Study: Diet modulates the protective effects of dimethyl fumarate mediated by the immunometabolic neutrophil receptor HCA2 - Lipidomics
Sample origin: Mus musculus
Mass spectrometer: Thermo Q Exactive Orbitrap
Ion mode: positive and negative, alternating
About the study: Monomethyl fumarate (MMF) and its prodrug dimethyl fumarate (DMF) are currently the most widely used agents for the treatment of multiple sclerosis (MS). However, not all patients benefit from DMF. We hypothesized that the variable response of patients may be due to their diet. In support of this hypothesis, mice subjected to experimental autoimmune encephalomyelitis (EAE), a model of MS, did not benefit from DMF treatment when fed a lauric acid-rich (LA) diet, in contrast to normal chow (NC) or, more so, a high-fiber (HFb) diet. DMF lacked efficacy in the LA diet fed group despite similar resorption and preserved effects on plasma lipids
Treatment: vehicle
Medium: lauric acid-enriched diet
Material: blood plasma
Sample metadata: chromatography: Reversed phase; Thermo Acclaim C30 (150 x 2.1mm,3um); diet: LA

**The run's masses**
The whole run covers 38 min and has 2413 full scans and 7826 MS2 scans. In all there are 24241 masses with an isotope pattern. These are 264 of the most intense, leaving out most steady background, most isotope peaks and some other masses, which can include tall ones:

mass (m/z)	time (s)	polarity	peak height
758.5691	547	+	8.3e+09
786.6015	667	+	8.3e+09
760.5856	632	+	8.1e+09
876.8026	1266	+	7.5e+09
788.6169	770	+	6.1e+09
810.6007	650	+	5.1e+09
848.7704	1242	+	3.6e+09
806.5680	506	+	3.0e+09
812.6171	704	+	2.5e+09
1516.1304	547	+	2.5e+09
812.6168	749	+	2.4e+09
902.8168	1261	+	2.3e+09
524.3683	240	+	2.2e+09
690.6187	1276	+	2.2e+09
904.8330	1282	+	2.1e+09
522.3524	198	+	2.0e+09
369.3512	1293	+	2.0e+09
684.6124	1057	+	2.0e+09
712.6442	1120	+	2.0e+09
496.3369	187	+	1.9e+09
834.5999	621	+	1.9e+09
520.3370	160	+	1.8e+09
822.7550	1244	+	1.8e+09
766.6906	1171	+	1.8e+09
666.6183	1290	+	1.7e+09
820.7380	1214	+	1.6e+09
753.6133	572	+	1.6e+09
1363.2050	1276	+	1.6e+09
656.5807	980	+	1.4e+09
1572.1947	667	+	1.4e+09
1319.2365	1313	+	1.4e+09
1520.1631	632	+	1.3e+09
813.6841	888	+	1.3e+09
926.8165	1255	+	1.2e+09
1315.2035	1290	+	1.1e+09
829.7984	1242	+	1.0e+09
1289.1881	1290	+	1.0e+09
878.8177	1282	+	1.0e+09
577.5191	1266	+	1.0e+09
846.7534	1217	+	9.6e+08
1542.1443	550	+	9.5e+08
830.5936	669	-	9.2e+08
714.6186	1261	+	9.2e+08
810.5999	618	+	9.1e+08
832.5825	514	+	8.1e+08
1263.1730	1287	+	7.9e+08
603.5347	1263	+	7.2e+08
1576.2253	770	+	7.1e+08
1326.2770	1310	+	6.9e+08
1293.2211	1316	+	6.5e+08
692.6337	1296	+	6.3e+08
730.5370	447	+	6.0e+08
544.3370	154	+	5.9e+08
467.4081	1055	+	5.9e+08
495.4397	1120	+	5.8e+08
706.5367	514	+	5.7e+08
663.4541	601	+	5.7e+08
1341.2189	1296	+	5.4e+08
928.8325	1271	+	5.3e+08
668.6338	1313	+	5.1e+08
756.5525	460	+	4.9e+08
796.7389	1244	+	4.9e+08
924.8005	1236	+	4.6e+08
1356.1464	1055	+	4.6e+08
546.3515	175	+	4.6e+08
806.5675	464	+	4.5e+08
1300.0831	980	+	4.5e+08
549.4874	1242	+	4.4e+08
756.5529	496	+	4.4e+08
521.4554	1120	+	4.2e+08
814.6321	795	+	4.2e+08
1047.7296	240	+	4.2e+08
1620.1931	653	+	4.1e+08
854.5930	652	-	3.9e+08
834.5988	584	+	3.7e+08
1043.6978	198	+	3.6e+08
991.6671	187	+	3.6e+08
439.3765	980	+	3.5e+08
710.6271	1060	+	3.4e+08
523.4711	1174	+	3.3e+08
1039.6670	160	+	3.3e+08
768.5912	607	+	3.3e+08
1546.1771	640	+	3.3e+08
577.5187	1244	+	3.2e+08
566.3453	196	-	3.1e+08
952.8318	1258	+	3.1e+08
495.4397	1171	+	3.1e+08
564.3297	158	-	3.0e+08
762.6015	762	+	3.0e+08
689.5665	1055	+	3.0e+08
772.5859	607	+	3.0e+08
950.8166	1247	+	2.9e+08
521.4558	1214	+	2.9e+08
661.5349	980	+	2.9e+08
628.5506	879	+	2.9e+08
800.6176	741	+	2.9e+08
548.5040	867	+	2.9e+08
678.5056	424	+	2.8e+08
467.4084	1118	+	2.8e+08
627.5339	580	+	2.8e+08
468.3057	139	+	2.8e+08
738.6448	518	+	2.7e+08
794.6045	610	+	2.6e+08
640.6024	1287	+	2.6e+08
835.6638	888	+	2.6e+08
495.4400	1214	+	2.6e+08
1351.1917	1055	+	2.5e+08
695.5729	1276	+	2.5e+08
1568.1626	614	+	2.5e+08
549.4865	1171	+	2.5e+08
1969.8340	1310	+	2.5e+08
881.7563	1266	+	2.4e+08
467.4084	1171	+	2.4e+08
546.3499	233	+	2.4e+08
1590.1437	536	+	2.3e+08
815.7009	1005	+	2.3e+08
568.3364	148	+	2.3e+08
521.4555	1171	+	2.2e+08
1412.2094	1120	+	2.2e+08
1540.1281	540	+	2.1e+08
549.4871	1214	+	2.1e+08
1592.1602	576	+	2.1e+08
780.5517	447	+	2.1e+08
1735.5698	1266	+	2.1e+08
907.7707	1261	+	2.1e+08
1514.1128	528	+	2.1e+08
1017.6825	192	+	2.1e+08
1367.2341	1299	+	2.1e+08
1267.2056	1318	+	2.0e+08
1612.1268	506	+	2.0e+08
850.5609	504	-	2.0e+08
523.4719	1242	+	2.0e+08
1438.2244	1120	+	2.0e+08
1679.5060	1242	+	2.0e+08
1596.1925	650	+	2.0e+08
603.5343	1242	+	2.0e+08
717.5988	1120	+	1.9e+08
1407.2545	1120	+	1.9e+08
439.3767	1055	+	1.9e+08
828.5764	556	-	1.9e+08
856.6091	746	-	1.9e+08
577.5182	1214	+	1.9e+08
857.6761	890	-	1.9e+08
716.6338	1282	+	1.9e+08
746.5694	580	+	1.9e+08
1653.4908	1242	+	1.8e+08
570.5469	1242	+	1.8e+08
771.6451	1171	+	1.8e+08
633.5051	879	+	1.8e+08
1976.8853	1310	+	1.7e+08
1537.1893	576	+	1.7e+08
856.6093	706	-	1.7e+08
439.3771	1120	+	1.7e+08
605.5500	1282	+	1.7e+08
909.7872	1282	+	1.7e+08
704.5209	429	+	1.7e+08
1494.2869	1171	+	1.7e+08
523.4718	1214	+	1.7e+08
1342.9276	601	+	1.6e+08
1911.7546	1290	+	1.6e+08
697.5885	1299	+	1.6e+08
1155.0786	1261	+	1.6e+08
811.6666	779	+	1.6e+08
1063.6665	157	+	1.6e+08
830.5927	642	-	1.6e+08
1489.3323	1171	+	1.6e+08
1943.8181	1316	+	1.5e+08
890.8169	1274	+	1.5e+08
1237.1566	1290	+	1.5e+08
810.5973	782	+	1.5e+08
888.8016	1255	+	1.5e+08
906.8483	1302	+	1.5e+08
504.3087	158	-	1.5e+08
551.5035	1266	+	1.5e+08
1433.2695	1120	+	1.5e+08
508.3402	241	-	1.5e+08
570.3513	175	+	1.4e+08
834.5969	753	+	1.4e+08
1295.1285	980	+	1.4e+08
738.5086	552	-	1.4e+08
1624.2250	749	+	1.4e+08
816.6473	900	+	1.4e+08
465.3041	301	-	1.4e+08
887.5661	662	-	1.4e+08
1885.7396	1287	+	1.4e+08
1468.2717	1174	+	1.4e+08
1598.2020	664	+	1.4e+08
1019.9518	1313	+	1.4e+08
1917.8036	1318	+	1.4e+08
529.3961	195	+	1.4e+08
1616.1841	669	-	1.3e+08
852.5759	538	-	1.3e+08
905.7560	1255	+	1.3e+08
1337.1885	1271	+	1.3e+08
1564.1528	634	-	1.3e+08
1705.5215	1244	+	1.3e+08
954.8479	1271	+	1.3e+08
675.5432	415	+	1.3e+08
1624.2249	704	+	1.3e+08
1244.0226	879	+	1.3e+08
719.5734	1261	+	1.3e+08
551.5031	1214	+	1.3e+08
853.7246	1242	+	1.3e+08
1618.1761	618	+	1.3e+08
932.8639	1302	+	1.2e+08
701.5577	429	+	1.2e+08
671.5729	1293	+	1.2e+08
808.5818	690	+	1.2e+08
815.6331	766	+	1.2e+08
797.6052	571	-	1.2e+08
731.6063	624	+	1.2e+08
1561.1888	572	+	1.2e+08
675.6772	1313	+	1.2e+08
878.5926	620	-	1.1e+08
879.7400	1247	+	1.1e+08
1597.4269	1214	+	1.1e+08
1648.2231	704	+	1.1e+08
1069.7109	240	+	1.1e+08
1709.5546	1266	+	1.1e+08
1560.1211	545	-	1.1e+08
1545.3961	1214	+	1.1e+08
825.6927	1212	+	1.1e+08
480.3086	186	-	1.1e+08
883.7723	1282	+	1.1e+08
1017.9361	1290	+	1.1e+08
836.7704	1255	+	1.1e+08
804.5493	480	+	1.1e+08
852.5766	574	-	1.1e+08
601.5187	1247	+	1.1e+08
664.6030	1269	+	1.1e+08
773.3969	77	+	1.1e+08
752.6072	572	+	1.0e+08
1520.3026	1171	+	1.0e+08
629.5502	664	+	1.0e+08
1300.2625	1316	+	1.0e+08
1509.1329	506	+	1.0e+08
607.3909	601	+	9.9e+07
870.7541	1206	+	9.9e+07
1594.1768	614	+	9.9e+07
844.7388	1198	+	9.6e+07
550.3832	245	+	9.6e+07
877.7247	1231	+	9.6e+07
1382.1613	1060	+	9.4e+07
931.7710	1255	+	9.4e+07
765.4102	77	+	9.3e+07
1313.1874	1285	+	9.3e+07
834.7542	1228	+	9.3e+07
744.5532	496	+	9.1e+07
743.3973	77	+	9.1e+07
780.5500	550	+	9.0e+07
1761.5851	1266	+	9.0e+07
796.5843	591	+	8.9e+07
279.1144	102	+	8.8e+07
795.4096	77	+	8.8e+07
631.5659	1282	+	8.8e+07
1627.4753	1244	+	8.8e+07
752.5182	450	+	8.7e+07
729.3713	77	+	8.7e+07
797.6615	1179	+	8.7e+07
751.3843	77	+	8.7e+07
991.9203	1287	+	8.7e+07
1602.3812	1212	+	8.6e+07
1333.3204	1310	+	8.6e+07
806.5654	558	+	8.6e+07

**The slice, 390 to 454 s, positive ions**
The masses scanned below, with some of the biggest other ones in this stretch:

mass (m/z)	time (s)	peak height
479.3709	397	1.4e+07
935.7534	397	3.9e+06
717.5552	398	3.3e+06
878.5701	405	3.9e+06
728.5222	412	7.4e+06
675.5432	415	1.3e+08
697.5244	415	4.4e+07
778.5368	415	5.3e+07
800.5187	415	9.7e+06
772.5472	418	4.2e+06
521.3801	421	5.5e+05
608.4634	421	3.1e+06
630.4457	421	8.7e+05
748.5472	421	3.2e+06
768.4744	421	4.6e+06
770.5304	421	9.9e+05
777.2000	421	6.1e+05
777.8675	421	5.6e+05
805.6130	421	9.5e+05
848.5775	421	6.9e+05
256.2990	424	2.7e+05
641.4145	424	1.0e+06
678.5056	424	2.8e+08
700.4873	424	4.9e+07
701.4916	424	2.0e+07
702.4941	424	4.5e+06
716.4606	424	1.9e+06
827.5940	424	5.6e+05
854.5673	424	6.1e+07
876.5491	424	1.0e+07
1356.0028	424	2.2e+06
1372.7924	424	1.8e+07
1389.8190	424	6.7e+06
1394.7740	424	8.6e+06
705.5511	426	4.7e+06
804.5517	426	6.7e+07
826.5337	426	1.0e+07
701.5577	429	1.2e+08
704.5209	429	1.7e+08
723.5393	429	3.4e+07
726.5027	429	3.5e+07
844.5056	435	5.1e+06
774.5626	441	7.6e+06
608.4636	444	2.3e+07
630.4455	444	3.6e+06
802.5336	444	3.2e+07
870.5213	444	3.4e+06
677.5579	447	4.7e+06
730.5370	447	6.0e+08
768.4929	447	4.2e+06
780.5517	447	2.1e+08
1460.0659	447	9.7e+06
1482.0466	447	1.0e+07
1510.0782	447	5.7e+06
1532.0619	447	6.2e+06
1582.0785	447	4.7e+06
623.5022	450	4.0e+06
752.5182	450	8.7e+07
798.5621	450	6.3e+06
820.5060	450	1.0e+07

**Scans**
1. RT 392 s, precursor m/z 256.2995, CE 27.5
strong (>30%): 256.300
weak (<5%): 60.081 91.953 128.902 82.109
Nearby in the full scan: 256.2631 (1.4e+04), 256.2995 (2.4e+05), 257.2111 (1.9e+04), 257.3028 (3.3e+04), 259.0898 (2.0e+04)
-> The ion is C17H38N+.

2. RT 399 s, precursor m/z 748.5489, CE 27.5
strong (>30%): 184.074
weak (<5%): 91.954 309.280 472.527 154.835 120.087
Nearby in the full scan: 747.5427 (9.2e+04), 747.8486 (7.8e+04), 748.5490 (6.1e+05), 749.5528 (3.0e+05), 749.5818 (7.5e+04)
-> Likely formula C40H78NO9P ([M+H]+, ion C40H79NO9P+). Estimated probability 0.79. Class: Glycerophospholipids.
Peak formulas, by exact mass:
  184.074 C5H15NO4P+

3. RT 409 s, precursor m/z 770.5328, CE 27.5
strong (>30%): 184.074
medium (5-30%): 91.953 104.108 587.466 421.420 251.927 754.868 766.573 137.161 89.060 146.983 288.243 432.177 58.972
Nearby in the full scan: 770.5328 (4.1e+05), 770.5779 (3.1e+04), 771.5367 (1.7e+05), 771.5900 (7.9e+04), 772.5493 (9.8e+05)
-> Elutes with scan 2, and the two masses fit one molecule, C40H78NO9P, as [M+H]+ there and [M+Na]+ here. Going by this scan only: A weak lead: PC 34:4;O, C42H76NO9P, [M+H]+. Estimated probability 0.62.
Peak formulas, by exact mass:
  432.177 C19H31NO8P+
  184.074 C5H15NO4P+
  104.108 C5H14NO+

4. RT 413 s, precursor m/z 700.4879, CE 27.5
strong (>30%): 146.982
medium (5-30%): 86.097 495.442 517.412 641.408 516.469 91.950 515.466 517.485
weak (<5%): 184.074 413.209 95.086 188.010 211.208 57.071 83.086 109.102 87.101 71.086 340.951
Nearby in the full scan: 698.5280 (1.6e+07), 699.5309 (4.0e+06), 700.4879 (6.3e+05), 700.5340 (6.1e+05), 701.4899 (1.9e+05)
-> Level 3: C36H72NO8P | [M+Na]+ | PC 28:0 or isomer. (phosphatidylcholine).
Peak formulas, by exact mass:
  413.209 C19H35NaO6P+
  211.208 C14H27O+
  146.982 C2H5NaO4P+
  109.102 C8H13+
  95.086 C7H11+
  86.097 C5H12N+
  83.086 C6H11+
  71.086 C5H11+
  57.071 C4H9+

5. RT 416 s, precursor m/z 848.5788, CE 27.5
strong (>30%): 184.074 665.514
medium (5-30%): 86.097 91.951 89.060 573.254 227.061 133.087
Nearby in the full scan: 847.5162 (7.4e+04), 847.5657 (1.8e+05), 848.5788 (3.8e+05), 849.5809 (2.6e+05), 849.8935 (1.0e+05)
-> Best ion formula, uncertain: C46H84NNaO9P+. Estimated probability 0.70.
Peak formulas, by exact mass:
  86.097 C5H12N+

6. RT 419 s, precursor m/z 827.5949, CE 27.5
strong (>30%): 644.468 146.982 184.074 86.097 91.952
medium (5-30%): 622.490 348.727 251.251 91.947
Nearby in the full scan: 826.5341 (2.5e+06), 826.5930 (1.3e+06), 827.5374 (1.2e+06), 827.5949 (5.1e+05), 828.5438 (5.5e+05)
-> A weak lead: PC 38:4;O, C46H84NO9P, [M+H]+. What was isolated is the M+1 isotope of that ion. Estimated probability 0.67. The spectrum may be mixed.

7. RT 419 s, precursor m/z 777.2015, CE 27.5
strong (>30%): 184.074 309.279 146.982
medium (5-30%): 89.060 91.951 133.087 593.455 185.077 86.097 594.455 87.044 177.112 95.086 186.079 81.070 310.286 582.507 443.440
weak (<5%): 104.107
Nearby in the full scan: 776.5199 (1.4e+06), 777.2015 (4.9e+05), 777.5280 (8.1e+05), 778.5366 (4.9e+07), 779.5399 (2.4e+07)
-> By mass alone: 95.086 C7H11+, 89.060 C4H9O2+, 87.044 C4H7O2+, 86.097 C5H12N+, 81.070 C6H9+. Commonly read as 89.060 (polyethylene glycol unit), though other structures fit. The spectrum may be mixed.

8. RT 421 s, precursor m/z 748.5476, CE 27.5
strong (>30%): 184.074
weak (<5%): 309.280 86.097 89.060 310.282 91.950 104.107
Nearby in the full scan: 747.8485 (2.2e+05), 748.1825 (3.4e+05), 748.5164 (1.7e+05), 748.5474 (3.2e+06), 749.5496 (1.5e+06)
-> Likely formula C40H78NO9P ([M+H]+, ion C40H79NO9P+). Estimated probability 0.79. Class: Glycerophospholipids.
Peak formulas, by exact mass:
  309.280 C20H37O2+
  184.074 C5H15NO4P+

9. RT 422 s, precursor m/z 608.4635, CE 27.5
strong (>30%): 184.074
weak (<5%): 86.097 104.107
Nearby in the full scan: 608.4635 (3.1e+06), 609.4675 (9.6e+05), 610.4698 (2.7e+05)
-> Likely formula C32H66NO7P ([M+H]+, ion C32H67NO7P+). Estimated probability 0.99. Class: Glycerophospholipids.
Peak formulas, by exact mass:
  184.074 C5H15NO4P+

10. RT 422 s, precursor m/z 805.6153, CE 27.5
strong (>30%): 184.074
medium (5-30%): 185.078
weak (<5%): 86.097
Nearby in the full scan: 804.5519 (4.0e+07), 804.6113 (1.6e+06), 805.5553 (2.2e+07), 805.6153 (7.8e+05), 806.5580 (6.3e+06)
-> A weak lead: PC O-36:2;O2, C44H86NO9P, [M+H]+. What was isolated is the M+1 isotope of that ion. Estimated probability 0.66. The spectrum may be mixed.

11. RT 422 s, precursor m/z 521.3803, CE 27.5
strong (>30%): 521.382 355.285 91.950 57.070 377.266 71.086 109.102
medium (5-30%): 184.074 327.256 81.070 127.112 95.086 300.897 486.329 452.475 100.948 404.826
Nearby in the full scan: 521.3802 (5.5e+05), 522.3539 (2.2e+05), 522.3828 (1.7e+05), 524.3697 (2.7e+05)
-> By mass alone: 109.102 C8H13+, 95.086 C7H11+, 81.070 C6H9+, 71.086 C5H11+, 57.070 C4H9+.

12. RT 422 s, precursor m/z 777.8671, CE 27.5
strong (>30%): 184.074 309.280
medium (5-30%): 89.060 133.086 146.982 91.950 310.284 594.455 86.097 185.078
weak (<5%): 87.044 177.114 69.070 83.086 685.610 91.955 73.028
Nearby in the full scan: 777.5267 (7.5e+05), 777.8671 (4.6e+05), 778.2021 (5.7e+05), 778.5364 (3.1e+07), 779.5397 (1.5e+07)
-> By mass alone: 89.060 C4H9O2+, 86.097 C5H12N+. Commonly read as 89.060 (polyethylene glycol unit), though other structures fit. The spectrum may be mixed.

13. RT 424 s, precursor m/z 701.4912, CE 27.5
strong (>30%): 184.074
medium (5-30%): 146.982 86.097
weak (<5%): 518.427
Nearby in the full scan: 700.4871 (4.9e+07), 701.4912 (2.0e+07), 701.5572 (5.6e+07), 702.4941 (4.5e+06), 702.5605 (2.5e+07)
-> Best ion formula, uncertain: C36H72NNaO8P+. Estimated probability 0.84. Class: Glycerophospholipids. What was isolated is the M+1 isotope of that ion. The spectrum may be mixed.

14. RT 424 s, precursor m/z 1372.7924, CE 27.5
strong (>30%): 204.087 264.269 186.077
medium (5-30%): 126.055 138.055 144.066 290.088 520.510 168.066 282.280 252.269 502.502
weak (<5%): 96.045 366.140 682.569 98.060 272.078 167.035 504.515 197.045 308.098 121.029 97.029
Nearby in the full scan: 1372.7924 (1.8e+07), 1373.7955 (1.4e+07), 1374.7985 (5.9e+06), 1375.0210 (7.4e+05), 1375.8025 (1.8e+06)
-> [M+H]+ of C65H117N3O27; a weak lead is CCCCCCCCCCCCCC=CC(O)C(COC1OC(CO)C(OC2OC(CO)C(OC3OC(CO)C(O)C(O)C3NC(C)=O)C(OC3(C(=O)O)CC(O)C(NC(=O)CO)C(C(O)C(O)CO)O3)C2O)C(O)C1O)NC(=O)CCCCCCCCCCCCCCC or something close to it. Estimated probability 0.52. Class: Sphingolipids.
Peak formulas, by exact mass:
  502.502 C34H64NO+
  366.140 C14H24NO10+
  290.088 C11H16NO8+
  282.280 C18H36NO+
  264.269 C18H34N+
  252.269 C17H34N+
  204.087 C8H14NO5+
  186.077 C8H12NO4+
  168.066 C8H10NO3+
  144.066 C6H10NO3+
  138.055 C7H8NO2+
  126.055 C6H8NO2+
  96.045 C5H6NO+
Ranked candidates for C65H117N3O27 [M+H]+:
  CCCCCCCCCCCCCC=CC(O)C(COC1OC(CO)C(OC2OC(CO)C(OC3OC(CO)C(O)C(O)C3NC(C)=O)C(OC3(C(=O)O)CC(O)C(NC(=O)CO)C(C(O)C(O)CO)O3)C2O)C(O)C1O)NC(=O)CCCCCCCCCCCCCCC, p=0.38
  something else, p=0.62

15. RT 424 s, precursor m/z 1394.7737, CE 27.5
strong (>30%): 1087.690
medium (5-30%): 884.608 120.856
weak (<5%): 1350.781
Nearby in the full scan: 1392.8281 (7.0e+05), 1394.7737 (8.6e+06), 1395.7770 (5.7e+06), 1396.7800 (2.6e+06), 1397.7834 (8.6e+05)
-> Comes out with scan 14, and together they fit one molecule, C65H117N3O27, as [M+H]+ there and [M+Na]+ here. [M+Na]+ of C65H117N3O27; a weak lead is CCCCCCCCCCCCCC=CC(O)C(COC1OC(CO)C(OC2OC(CO)C(OC3OC(CO)C(O)C(O)C3NC(C)=O)C(OC3(C(=O)O)CC(O)C(NC(=O)CO)C(C(O)C(O)CO)O3)C2O)C(O)C1O)NC(=O)CCCCCCCCCCCCCCC or something close to it. Estimated probability 0.51.
Ranked candidates for C65H117N3O27 [M+Na]+:
  CCCCCCCCCCCCCC=CC(O)C(COC1OC(CO)C(OC2OC(CO)C(OC3OC(CO)C(O)C(O)C3NC(C)=O)C(OC3(C(=O)O)CC(O)C(NC(=O)CO)C(C(O)C(O)CO)O3)C2O)C(O)C1O)NC(=O)CCCCCCCCCCCCCCC, p=0.30
  something else, p=0.70

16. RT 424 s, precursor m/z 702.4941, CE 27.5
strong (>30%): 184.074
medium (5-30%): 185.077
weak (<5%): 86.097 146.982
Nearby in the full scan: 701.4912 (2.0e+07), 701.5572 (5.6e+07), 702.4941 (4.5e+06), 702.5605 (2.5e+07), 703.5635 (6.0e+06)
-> Best ion formula, uncertain: C36H72NNaO8P+. What was isolated is the M+2 isotope of that ion. Estimated probability 0.73. The spectrum may be mixed.

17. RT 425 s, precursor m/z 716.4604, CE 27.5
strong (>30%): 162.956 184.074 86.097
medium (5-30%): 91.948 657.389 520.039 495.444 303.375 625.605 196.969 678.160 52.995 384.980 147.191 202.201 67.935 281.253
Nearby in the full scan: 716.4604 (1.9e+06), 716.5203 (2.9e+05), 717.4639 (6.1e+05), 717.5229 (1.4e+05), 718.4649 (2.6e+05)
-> Elutes with scan 4, and the two masses fit one molecule, C36H72NO8P, as [M+Na]+ there and [M+K]+ here. Probably PC 28:0, C36H72NO8P, as [M+K]+. Another ion of the same compound would help confirm this. Estimated probability 0.88.
Peak formulas, by exact mass:
  657.389 C33H63KO8P+ (C3H9N lost)
  162.956 C2H5KO4P+
  86.097 C5H12N+

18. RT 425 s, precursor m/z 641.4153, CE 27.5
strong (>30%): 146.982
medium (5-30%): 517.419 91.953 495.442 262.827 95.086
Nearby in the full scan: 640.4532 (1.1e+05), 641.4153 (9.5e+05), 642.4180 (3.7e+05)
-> Best ion formula, uncertain: C34H66KO6S+. Another ion of the same compound would help confirm this. Much of the strong signal is not assigned to this ion.

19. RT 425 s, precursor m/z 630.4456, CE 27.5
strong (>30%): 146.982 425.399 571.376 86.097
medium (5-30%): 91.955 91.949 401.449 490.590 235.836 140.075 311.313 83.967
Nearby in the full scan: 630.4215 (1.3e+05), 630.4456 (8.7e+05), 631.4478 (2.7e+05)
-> Elutes with scan 9, and the two masses fit one molecule, C32H66NO7P, as [M+H]+ there and [M+Na]+ here. That would make the ion C32H66NNaO7P+.
Peak formulas, by exact mass:
  571.376 C29H57NaO7P+ (C3H9N lost)
  425.399 C27H53O3+
  146.982 C2H5NaO4P+
  86.097 C5H12N+

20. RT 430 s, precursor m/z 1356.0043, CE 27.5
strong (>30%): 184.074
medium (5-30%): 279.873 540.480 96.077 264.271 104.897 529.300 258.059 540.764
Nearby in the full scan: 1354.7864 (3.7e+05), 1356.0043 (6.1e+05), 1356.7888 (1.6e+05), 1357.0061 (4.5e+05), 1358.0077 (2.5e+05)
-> A weak lead: PC 28:0, C36H72NO8P, [2M+H]+. Another ion of the same compound would help confirm this. Estimated probability 0.64.
Peak formulas, by exact mass:
  264.271 C18H34N+
  184.074 C5H15NO4P+

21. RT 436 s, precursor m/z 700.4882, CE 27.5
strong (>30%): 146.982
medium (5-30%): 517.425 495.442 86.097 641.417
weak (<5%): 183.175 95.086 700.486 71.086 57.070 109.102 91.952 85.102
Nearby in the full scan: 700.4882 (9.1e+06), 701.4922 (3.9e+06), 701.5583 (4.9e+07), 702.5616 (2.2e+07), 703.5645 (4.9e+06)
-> Comes out with scan 17, and the two masses fit one molecule, C36H72NO8P, as [M+K]+ there and [M+Na]+ here. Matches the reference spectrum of PC 28:0: C36H72NO8P, ion [M+Na]+. Only the total of carbons and double bonds is known. (phosphatidylcholine).
Peak formulas, by exact mass:
  700.486 precursor
  146.982 C2H5NaO4P+
  109.102 C8H13+
  95.086 C7H11+
  86.097 C5H12N+
  85.102 C6H13+
  71.086 C5H11+
  57.070 C4H9+

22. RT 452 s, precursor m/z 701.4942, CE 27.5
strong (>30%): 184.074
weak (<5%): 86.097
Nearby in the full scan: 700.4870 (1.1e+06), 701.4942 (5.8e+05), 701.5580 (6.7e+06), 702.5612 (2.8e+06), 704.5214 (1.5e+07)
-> Best ion formula, uncertain: C36H72NNaO8P+. Estimated probability 0.86. Class: Glycerophospholipids. What was isolated is the M+1 isotope of that ion. The spectrum may be mixed.

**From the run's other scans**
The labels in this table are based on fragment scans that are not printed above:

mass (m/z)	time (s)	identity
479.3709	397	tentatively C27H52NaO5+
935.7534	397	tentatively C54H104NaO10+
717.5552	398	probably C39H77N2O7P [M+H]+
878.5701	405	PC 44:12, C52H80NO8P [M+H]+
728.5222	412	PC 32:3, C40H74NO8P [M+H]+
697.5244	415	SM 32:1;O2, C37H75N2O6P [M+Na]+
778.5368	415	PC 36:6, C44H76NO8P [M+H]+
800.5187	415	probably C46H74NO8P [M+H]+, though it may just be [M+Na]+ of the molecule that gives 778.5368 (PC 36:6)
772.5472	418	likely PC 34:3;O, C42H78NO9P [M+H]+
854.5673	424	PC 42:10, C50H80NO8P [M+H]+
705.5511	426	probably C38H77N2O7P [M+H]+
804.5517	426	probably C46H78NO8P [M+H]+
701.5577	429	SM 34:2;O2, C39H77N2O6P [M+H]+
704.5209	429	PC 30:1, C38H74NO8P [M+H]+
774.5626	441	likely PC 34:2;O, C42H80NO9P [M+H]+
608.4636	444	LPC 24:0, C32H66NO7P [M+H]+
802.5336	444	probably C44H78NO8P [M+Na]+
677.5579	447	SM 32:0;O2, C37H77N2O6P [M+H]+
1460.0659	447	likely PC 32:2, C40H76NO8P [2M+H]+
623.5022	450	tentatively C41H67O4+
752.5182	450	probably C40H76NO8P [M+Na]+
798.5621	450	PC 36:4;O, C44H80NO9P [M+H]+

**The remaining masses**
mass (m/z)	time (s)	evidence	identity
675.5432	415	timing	probably [M+H]+ of the molecule that gives 697.5244 (SM 32:1;O2)
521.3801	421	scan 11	not assigned
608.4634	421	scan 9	probably C32H66NO7P [M+H]+
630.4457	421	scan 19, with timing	probably [M+Na]+ of the molecule that gives 608.4634 (C32H66NO7P)
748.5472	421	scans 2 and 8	probably C40H78NO9P [M+H]+
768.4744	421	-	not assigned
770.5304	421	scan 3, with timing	tentatively PC 34:4;O, C42H76NO9P [M+H]+, though it may just be [M+Na]+ of the molecule that gives 748.5472 (C40H78NO9P)
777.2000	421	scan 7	not assigned
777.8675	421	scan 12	not assigned
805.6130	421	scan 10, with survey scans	probably an isotope peak of 804.6096
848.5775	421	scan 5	tentatively C46H84NNaO9P+
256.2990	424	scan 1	probably C17H38N+
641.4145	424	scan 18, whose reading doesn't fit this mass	not assigned
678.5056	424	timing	probably [M+H]+ of the molecule that gives 700.4873 (putatively PC 28:0)
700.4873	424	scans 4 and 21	putatively PC 28:0, C36H72NO8P [M+Na]+
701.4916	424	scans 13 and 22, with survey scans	probably an isotope peak of 700.4873
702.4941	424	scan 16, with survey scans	probably an isotope peak of 700.4873
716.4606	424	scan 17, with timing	probably [M+K]+ of the molecule that gives 700.4873 (putatively PC 28:0)
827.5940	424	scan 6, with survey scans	probably an isotope peak of 826.5908
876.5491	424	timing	probably [M+Na]+ of the molecule that gives 854.5673 (PC 42:10)
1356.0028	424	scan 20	tentatively PC 28:0, C36H72NO8P [2M+H]+
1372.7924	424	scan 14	tentatively CCCCCCCCCCCCCC=CC(O)C(COC1OC(CO)C(OC2OC(CO)C(OC3OC(CO)C(O)C(O)C3NC(C)=O)C(OC3(C(=O)O)CC(O)C(NC(=O)CO)C(C(O)C(O)CO)O3)C2O)C(O)C1O)NC(=O)CCCCCCCCCCCCCCC or an isomer, C65H117N3O27 [M+H]+
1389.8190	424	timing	probably [M+NH4]+ of the molecule that gives 1372.7924 (C65H117N3O27)
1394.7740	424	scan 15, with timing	probably [M+Na]+ of the molecule that gives 1372.7924 (C65H117N3O27)
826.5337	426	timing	probably [M+Na]+ of the molecule that gives 804.5517 (C46H78NO8P)
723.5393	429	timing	probably [M+Na]+ of the molecule that gives 701.5577 (SM 34:2;O2)
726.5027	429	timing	probably [M+Na]+ of the molecule that gives 704.5209 (PC 30:1)
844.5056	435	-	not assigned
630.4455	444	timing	probably [M+Na]+ of the molecule that gives 608.4636 (LPC 24:0)
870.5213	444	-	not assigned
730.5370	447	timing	probably [M+H]+ of the molecule that gives 1460.0659 (likely PC 32:2)
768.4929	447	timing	probably [M+K]+ of the molecule that gives 1460.0659 (likely PC 32:2)
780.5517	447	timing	probably [M+H]+ of the molecule that gives 802.5336 (C44H78NO8P)
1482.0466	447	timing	probably [2M+Na]+ of the molecule that gives 1460.0659 (likely PC 32:2)
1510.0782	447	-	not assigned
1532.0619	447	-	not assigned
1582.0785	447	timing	probably [2M+Na]+ of the molecule that gives 802.5336 (C44H78NO8P)
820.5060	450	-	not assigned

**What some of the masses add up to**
- At 415 s, 2 masses probably come from one molecule, SM 32:1;O2 (C37H75N2O6P): 697.5244 [M+Na]+ and 675.5432 [M+H]+.
- At 421 s, 2 masses probably come from one molecule, C32H66NO7P: 608.4634 [M+H]+ and 630.4457 [M+Na]+.
- At 424 s, 3 masses probably come from one molecule, putatively PC 28:0 (C36H72NO8P): 700.4873 [M+Na]+, 678.5056 [M+H]+ and 716.4606 [M+K]+.
- At 424 s, 2 masses probably come from one molecule, PC 42:10 (C50H80NO8P): 854.5673 [M+H]+ and 876.5491 [M+Na]+.
- At 424 s, 3 masses probably come from one molecule, tentatively CCCCCCCCCCCCCC=CC(O)C(COC1OC(CO)C(OC2OC(CO)C(OC3OC(CO)C(O)C(O)C3NC(C)=O)C(OC3(C(=O)O)CC(O)C(NC(=O)CO)C(C(O)C(O)CO)O3)C2O)C(O)C1O)NC(=O)CCCCCCCCCCCCCCC or an isomer (C65H117N3O27): 1372.7924 [M+H]+, 1394.7740 [M+Na]+ and 1389.8190 [M+NH4]+.
- At 426 s, 2 masses probably come from one molecule, C46H78NO8P: 804.5517 [M+H]+ and 826.5337 [M+Na]+.
- At 429 s, 2 masses probably come from one molecule, PC 30:1 (C38H74NO8P): 704.5209 [M+H]+ and 726.5027 [M+Na]+.
- At 429 s, 2 masses probably come from one molecule, SM 34:2;O2 (C39H77N2O6P): 701.5577 [M+H]+ and 723.5393 [M+Na]+.
- At 444 s, 2 masses probably come from one molecule, LPC 24:0 (C32H66NO7P): 608.4636 [M+H]+ and 630.4455 [M+Na]+.
- At 444 s, 3 masses probably come from one molecule, C44H78NO8P: 802.5336 [M+Na]+, 780.5517 [M+H]+ and 1582.0785 [2M+Na]+.
- At 447 s, 4 masses probably come from one molecule, likely PC 32:2 (C40H76NO8P): 1460.0659 [2M+H]+, 730.5370 [M+H]+, 768.4929 [M+K]+ and 1482.0466 [2M+Na]+.